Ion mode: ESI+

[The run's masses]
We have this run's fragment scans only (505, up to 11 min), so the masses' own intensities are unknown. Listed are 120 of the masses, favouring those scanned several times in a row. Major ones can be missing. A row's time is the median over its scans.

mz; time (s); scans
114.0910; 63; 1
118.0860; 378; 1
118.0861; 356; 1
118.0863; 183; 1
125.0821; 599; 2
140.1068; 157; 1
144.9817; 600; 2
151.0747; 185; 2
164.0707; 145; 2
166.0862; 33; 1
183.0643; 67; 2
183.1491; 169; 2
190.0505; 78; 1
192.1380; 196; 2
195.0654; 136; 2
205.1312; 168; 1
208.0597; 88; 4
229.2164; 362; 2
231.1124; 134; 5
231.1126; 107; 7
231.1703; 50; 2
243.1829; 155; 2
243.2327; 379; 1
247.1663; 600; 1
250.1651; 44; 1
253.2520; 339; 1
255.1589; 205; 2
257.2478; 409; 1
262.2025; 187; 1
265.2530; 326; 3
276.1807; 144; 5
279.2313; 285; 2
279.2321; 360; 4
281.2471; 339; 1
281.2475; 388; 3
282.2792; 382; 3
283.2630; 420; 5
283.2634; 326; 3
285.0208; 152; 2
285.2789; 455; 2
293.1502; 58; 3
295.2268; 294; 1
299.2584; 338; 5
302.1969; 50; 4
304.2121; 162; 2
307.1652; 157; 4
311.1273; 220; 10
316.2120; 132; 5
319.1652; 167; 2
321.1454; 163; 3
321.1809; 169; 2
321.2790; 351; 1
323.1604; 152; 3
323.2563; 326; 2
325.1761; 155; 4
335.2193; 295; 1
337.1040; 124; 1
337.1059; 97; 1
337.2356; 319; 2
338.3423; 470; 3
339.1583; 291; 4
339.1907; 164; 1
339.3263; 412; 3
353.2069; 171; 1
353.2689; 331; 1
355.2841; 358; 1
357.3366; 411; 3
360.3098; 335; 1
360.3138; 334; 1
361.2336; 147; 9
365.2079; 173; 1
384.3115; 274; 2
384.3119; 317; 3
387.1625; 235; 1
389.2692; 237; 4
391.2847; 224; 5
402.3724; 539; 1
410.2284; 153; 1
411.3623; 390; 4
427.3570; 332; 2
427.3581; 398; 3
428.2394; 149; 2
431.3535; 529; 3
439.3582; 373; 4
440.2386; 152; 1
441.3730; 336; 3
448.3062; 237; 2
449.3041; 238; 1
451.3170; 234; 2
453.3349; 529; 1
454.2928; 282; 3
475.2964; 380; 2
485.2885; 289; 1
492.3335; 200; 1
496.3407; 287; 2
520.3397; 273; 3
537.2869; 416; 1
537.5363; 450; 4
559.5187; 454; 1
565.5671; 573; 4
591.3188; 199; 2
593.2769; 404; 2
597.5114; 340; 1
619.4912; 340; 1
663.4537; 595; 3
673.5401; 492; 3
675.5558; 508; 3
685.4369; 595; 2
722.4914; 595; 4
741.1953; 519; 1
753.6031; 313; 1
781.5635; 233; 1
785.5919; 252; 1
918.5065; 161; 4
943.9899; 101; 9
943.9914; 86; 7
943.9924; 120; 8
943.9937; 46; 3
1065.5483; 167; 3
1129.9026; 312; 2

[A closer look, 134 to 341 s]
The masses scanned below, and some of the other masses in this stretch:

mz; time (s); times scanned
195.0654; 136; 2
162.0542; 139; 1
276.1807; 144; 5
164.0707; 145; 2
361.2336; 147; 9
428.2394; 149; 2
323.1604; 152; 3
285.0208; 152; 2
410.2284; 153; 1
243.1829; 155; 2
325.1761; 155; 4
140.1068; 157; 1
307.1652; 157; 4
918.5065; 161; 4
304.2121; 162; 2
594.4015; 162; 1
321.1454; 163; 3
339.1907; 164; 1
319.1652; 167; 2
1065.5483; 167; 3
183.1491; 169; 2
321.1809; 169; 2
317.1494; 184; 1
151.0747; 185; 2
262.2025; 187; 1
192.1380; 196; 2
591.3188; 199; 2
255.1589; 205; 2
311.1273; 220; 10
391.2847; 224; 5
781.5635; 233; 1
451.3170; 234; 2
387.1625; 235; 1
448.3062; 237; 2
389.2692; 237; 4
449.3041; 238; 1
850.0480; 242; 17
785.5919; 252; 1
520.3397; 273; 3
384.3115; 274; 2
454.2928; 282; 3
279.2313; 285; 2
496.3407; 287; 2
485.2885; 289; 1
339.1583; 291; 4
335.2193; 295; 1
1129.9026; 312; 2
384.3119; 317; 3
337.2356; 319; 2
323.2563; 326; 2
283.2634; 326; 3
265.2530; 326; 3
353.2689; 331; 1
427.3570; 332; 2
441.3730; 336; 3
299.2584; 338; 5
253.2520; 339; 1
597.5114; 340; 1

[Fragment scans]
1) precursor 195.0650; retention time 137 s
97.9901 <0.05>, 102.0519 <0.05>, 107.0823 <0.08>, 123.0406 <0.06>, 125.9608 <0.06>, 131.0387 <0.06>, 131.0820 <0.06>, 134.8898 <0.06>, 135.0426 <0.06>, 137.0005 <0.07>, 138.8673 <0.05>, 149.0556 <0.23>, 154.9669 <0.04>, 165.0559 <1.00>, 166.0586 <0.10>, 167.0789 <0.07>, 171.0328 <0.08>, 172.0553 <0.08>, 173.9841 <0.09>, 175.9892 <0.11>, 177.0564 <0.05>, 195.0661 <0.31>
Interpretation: Ion formula C10H11O4+; adduct and structure open.

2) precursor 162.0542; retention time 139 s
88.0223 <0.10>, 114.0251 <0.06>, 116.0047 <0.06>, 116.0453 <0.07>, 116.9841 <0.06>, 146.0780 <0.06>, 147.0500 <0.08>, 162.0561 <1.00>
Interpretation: Tentative composition C9H8NO2+. A better scan would help confirm this.

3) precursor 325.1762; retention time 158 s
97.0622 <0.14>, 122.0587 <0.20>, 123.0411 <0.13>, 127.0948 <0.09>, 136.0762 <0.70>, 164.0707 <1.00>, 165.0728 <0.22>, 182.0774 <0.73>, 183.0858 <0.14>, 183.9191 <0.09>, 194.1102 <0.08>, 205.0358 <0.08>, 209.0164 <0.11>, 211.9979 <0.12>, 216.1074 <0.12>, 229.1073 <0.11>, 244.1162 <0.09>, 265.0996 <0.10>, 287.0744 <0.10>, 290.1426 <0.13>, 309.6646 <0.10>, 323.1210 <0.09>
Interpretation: C16H25N2O5+; most likely C16H24N2O5 as [M+H]+. No structure assigned.

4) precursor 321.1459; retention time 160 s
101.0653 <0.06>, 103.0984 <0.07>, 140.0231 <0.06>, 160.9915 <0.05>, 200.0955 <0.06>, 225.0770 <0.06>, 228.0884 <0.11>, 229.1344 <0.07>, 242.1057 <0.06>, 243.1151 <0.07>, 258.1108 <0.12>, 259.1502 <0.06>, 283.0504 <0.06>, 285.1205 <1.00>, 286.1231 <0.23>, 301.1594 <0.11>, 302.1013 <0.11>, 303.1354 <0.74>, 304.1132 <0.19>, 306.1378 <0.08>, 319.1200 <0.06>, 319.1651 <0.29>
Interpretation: Tentative composition C16H21N2O5+. A better scan would help confirm this.

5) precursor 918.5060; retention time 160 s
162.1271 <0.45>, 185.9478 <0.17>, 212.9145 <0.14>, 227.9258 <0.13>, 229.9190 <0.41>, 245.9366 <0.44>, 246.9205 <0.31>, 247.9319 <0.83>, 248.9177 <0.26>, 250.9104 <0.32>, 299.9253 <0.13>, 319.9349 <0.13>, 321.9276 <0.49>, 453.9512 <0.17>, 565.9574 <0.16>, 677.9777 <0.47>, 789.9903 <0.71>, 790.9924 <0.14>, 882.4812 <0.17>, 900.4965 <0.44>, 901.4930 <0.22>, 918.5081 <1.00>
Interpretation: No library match. Formula: undetermined. Mass differences fit H2O to 900.4965, 2 H2O to 882.4812. Low-mass fragments fit 162.1271 C11H16N+.

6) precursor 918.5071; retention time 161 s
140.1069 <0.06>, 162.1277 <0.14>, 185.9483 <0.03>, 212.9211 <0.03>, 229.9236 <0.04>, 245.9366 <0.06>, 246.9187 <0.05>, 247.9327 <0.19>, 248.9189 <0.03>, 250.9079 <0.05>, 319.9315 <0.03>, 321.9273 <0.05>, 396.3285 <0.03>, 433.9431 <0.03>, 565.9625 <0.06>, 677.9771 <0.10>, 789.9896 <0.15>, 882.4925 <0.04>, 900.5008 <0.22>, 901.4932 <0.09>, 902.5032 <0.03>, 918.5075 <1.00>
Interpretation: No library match. Formula: undetermined. Low-mass fragments fit 162.1277 C11H16N+.

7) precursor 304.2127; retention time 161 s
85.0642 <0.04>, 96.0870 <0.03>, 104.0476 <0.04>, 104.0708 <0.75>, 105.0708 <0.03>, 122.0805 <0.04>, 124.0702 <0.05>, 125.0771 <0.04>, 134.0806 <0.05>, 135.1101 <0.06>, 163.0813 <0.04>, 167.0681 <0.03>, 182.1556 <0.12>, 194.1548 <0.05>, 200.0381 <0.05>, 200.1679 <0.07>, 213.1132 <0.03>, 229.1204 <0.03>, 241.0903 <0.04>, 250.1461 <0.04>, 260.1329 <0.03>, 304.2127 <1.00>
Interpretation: Tentative composition C15H30NO5+. A better scan would help confirm this. Estimated probability 0.73.
Ranked candidates for C15H29NO5 [M+H]+: 6% CCCCCC=CCOCC[N+](CO)(CO)C(C)C(=O)[O-] | 5% CCCCCCC=COCC[N+](CO)(CO)C(C)C(=O)[O-] | 4% CCCCC=CCCOCC[N+](CO)(CO)C(C)C(=O)[O-] | 4% CCCC=CCCCOCC[N+](CO)(CO)C(C)C(=O)[O-] | 3% CC=CCCCCCOCC[N+](CO)(CO)C(C)C(=O)[O-] | 78% something else
Peak assignments: 304.2127 C15H30NO5+ (precursor) | 194.1548 C12H20NO+ | 134.0806 C5H12NO3+ | 122.0805 C4H12NO3+ | 104.0708 C4H10NO2+ | 85.0642 C5H9O+

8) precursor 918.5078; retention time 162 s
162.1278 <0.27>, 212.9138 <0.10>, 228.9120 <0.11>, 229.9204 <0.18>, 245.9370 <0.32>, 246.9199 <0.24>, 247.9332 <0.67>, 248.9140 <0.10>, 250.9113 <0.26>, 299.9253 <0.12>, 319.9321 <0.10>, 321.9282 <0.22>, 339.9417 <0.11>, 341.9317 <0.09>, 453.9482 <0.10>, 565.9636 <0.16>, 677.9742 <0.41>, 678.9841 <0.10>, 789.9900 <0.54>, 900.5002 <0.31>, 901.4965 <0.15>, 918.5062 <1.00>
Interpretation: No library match. Formula: undetermined. Mass differences fit H2O to 900.5002. Low-mass fragments fit 162.1278 C11H16N+.

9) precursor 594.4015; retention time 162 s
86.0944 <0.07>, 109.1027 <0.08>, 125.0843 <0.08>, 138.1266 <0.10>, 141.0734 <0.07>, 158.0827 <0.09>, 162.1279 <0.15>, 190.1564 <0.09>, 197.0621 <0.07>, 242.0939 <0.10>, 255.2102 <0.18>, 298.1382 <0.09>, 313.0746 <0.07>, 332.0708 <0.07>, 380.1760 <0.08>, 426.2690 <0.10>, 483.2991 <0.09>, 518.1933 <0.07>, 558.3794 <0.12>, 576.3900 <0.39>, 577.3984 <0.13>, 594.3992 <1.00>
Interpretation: Tentative composition C33H56NO8+.

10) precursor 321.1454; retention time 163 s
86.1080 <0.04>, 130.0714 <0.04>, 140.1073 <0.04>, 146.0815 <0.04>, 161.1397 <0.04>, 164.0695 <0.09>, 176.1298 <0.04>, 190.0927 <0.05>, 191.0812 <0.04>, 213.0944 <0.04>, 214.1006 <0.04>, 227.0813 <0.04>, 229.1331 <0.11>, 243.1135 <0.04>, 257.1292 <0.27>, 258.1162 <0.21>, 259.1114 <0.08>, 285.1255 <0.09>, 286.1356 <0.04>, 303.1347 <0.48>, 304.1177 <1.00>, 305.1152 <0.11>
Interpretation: Tentative composition C16H21N2O5+. Estimated probability 0.80.
Peak assignments: 305.1152 C15H17N2O5+ | 304.1177 C16H18NO5+ | 303.1347 C16H19N2O4+ | 257.1292 C15H17N2O2+ | 243.1135 C14H15N2O2+ | 229.1331 C14H17N2O+ | 227.0813 C13H11N2O2+ | 164.0695 C9H10NO2+

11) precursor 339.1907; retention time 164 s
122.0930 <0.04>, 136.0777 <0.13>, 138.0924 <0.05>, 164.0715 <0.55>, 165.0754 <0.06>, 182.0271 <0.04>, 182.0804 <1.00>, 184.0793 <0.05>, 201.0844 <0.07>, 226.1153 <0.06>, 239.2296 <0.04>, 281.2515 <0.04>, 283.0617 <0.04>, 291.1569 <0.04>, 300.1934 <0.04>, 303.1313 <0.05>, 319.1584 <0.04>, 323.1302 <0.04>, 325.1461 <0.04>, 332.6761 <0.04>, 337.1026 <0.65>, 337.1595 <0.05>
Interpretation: C17H27N2O5+; most likely C17H26N2O5 as [M+H]+. No structure assigned. A better scan would help confirm this. Estimated probability 0.70.
Peak assignments: 182.0804 C9H12NO3+ | 164.0715 C9H10NO2+ | 138.0924 C8H12NO+

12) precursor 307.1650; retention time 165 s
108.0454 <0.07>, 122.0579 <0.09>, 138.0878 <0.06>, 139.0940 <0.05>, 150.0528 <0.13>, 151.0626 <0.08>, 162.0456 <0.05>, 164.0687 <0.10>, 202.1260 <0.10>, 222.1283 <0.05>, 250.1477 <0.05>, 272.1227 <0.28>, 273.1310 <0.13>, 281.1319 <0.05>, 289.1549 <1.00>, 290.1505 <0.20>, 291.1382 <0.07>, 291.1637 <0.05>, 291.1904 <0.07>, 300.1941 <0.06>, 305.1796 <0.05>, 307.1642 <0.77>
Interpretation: C16H23N2O4+; most likely C16H22N2O4 as [M+H]+. No structure assigned. A better scan would help confirm this. Estimated probability 0.72.
Peak assignments: 307.1642 C16H23N2O4+ (precursor) | 289.1549 C16H21N2O3+ | 108.0454 C6H6NO+

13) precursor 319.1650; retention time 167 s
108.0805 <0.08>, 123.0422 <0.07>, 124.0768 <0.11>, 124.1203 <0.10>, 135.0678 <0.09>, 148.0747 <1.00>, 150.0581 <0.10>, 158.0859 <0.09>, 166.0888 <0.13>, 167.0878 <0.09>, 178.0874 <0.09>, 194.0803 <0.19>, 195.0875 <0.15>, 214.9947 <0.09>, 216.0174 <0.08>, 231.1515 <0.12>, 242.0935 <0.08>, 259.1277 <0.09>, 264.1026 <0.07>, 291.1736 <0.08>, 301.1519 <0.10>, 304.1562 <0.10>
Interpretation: Tentative composition C17H23N2O4+. Estimated probability 0.56.
Ranked candidates for C17H22N2O4 [M+H]+: 16% CCc1c(Cc2[nH]c(C(=O)O)c(C)c2CC)[nH]c(C(=O)O)c1C | 84% something else
Peak assignments: 194.0803 C10H12NO3+ | 178.0874 C10H12NO2+ | 148.0747 C9H10NO+ | 108.0805 C7H10N+

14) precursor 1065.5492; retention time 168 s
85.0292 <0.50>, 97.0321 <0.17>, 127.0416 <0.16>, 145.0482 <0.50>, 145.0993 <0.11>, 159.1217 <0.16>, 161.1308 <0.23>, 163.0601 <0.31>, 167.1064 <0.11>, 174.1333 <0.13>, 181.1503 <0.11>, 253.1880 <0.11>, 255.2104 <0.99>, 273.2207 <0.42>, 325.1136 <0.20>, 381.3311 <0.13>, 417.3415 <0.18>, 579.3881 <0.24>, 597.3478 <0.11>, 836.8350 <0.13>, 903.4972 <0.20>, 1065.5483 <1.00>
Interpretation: C51H85O23+; most likely C51H84O23 as [M+H]+. No structure assigned. Estimated probability 0.80. Likely class: Steroids and steroid derivatives.
Ranked candidates: 5% Tomatoside A, CC(CCC1(O)OC2CC3C4CCC5CC(OC6OC(CO)C(OC7OC(CO)C(O)C(O)C7OC7OC(CO)C(O)C(O)C7O)C(O)C6O)CCC5(C)C4CCC3(C)C2C1C)COC1OC(CO)C(O)C(O)C1O as [M+H-H2O]+ | 5% CC1CCC2(OC1)OC1CC3C4CCC5CC(OC6OC(CO)C(OC7OC(COC8OC(CO)C(O)C(O)C8O)C(O)C(OC8OC(CO)C(O)C(O)C8O)C7O)C(O)C6O)CCC5(C)C4CCC3(C)C1C2C as [M+H]+ | 4% CC1CCC2(OC1)OC1CC3C4CCC5CC(OC6OC(CO)C(OC7OC(CO)C(O)C(O)C7OC7OC(CO)C(O)C(O)C7OC7OC(CO)C(O)C(O)C7O)C(O)C6O)CCC5(C)C4CCC3(C)C1C2C as [M+H]+ | 86% something else
Peak assignments: 1065.5483 C51H85O23+ (precursor) | 903.4972 C45H75O18+ | 597.3478 C28H53O13+ | 325.1136 C12H21O10+ | 273.2207 C19H29O+ | 255.2104 C19H27+ | 167.1064 C10H15O2+ | 163.0601 C6H11O5+ | 85.0292 C4H5O2+

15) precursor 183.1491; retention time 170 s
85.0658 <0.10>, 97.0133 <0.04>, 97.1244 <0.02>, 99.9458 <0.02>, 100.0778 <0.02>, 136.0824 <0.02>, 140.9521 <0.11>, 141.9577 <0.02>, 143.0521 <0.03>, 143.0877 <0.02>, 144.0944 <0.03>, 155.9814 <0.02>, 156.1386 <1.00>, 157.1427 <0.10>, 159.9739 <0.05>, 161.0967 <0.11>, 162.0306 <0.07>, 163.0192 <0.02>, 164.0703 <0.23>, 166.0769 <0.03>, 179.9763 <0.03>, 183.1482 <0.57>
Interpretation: C10H19N2O+; most likely C10H18N2O as [M+H]+. No structure assigned. Estimated probability 0.76.
Peak assignments: 183.1482 C10H19N2O+ (precursor) | 156.1386 C9H18NO+ | 85.0658 C5H9O+

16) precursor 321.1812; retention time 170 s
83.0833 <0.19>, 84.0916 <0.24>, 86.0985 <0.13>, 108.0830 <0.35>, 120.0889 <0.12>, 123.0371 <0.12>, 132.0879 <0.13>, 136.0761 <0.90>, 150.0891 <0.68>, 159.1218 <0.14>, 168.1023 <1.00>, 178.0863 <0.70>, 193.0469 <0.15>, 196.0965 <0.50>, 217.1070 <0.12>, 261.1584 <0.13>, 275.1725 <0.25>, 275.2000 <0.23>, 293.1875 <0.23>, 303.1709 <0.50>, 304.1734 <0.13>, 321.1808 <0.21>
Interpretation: Tentative composition C17H25N2O4+. Estimated probability 0.56.
Peak assignments: 321.1808 C17H25N2O4+ (precursor) | 303.1709 C17H23N2O3+ | 293.1875 C16H25N2O3+ | 261.1584 C15H21N2O2+ | 196.0965 C10H14NO3+ | 178.0863 C10H12NO2+ | 168.1023 C9H14NO2+ | 136.0761 C8H10NO+

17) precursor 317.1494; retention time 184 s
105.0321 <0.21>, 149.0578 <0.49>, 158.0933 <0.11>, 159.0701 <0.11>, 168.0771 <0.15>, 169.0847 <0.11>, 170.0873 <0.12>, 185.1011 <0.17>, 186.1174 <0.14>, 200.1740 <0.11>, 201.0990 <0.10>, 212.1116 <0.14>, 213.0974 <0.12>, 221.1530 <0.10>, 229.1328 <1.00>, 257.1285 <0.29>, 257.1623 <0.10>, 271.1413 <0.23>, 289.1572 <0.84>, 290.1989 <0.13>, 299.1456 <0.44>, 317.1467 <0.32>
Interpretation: Ion formula C17H21N2O4+; adduct and structure open. A better scan would help confirm this.

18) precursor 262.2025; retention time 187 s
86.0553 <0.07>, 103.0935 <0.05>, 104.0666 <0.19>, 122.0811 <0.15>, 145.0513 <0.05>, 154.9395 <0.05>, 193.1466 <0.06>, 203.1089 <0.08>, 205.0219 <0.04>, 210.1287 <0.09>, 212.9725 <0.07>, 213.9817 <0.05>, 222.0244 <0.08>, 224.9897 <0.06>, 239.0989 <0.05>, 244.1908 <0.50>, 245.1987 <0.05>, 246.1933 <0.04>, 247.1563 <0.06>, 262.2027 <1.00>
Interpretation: Tentative composition C13H28NO4+.

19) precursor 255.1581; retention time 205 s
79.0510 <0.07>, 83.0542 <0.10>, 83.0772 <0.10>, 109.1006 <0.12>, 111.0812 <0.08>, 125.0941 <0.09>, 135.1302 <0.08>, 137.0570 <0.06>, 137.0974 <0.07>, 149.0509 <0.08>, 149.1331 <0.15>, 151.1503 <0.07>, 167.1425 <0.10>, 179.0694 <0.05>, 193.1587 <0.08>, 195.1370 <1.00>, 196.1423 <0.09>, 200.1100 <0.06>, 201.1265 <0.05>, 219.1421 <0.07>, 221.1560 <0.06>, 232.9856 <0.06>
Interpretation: C14H23O4+; most likely C14H22O4 as [M+H]+. No structure assigned. A better scan would help confirm this. Estimated probability 0.84.
Peak assignments: 201.1265 C14H17O+ | 195.1370 C12H19O2+ | 193.1587 C13H21O+ | 167.1425 C11H19O+ | 149.1331 C11H17+ | 111.0812 C7H11O+ | 109.1006 C8H13+

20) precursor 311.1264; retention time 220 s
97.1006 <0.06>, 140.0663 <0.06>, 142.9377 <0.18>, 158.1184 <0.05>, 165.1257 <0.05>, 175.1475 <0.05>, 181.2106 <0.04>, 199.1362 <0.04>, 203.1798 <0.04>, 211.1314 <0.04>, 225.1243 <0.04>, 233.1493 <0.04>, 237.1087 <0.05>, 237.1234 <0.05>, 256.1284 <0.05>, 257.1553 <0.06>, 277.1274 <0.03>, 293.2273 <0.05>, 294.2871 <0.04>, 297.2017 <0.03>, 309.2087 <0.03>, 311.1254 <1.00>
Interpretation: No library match. Formula: undetermined. Low-mass fragments fit 158.1184 C8H16NO2+, 97.1006 C7H13+.

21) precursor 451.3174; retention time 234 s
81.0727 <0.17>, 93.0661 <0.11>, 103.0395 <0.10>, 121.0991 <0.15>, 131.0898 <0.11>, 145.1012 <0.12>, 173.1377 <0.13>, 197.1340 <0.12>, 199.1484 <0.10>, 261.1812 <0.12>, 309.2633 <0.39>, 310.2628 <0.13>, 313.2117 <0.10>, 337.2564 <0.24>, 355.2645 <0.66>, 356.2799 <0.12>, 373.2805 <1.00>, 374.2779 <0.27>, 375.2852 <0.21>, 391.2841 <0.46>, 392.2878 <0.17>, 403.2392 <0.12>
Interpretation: Tentative composition C25H43N2O5+. Estimated probability 0.66. Likely class: Steroids and steroid derivatives.
Peak assignments: 391.2841 C24H39O4+ | 356.2799 C20H38NO4+ | 355.2645 C24H35O2+ | 313.2117 C16H29N2O4+ | 261.1812 C12H25N2O4+ | 199.1484 C15H19+ | 145.1012 C11H13+ | 103.0395 C4H7O3+ | 93.0661 C2H9N2O2+

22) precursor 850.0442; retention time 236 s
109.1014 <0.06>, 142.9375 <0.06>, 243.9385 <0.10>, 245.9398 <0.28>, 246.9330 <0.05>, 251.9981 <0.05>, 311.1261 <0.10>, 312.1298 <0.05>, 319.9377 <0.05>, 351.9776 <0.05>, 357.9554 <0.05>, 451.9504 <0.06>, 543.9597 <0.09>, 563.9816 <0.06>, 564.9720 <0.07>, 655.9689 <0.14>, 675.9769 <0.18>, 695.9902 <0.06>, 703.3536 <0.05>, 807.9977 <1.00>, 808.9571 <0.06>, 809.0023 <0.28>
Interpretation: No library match. Formula: undetermined. Mass differences fit C3H6 to 807.9977. Low-mass fragments fit 109.1014 C8H13+.

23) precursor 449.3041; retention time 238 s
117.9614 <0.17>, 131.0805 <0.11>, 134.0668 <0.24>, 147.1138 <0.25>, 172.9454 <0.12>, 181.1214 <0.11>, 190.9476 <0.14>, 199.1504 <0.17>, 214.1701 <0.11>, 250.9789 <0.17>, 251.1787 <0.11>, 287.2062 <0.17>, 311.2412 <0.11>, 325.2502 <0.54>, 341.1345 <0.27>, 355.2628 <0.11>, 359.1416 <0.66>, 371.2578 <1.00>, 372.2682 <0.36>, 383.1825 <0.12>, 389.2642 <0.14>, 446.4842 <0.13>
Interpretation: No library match. Formula: undetermined. Mass differences fit C6H6 to 371.2578. Low-mass fragments fit 131.0805 C5H11N2O2+.

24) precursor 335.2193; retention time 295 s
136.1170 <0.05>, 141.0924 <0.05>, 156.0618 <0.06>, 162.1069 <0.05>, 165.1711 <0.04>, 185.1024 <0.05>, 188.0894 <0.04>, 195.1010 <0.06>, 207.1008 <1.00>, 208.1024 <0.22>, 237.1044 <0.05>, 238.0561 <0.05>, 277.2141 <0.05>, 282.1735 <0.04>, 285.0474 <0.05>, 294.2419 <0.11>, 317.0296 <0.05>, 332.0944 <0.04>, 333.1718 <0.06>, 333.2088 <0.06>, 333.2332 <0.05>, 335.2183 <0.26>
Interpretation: Tentative composition C18H32NaO4+.

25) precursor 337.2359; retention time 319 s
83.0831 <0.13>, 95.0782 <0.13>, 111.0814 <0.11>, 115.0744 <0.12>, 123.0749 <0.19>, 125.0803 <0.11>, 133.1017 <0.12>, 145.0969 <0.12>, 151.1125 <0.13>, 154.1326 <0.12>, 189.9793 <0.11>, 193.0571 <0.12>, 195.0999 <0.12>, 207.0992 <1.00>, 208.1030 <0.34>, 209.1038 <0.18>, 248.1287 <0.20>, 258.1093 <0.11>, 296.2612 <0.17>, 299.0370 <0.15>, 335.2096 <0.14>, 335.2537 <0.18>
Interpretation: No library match. Formula: undetermined. Low-mass fragments fit 151.1125 C10H15O+, 145.0969 C6H13N2O2+, 133.1017 C10H13+, 111.0814 C7H11O+.

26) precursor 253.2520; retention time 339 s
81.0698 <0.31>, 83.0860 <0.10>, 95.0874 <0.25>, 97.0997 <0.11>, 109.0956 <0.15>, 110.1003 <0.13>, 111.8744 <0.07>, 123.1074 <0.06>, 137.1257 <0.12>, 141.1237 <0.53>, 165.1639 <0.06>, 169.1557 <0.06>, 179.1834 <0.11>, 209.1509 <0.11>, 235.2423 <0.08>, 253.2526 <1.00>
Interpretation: Tentative composition C17H33O+. Possibly formed in the source.

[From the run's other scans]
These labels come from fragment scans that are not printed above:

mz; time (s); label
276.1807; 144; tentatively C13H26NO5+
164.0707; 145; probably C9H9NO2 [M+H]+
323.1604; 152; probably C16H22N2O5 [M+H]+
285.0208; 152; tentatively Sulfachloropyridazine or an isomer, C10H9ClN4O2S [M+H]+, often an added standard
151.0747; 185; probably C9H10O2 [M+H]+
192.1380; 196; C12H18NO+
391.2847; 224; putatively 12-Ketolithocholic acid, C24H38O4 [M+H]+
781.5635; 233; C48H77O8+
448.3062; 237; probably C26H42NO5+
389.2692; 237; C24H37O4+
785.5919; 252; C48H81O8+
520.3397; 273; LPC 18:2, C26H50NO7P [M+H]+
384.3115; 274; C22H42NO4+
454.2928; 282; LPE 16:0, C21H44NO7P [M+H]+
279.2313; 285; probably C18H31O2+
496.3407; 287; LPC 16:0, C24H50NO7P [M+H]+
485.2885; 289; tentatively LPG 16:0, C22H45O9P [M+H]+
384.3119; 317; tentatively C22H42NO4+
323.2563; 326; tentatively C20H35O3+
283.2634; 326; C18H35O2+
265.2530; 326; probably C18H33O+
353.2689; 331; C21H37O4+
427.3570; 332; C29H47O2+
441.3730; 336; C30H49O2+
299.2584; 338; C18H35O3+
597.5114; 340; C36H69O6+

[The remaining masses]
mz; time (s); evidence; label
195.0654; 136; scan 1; probably C10H11O4+
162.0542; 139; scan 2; tentatively C9H8NO2+
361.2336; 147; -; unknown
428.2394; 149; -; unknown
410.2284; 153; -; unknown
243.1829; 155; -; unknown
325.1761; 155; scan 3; probably C16H24N2O5 [M+H]+
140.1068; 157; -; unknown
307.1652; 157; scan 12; probably C16H22N2O4 [M+H]+
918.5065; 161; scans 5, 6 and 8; unknown
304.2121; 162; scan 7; tentatively C15H30NO5+
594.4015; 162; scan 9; tentatively C33H56NO8+
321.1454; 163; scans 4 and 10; tentatively C16H21N2O5+
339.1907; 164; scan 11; probably C17H26N2O5 [M+H]+
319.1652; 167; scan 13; tentatively C17H23N2O4+
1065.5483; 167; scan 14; probably C51H84O23 [M+H]+
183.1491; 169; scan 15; probably C10H18N2O [M+H]+
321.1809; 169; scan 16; tentatively C17H25N2O4+
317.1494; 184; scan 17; probably C17H21N2O4+
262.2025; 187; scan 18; tentatively C13H28NO4+
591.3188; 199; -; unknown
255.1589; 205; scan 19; probably C14H22O4 [M+H]+
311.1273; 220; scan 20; unknown
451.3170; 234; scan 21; tentatively C25H43N2O5+
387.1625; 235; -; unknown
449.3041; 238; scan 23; unknown
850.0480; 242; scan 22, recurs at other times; unknown (perhaps background, or a peak's tail)
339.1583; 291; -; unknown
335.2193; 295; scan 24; tentatively C18H32NaO4+
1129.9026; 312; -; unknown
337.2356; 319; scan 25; unknown
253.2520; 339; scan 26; tentatively C17H33O+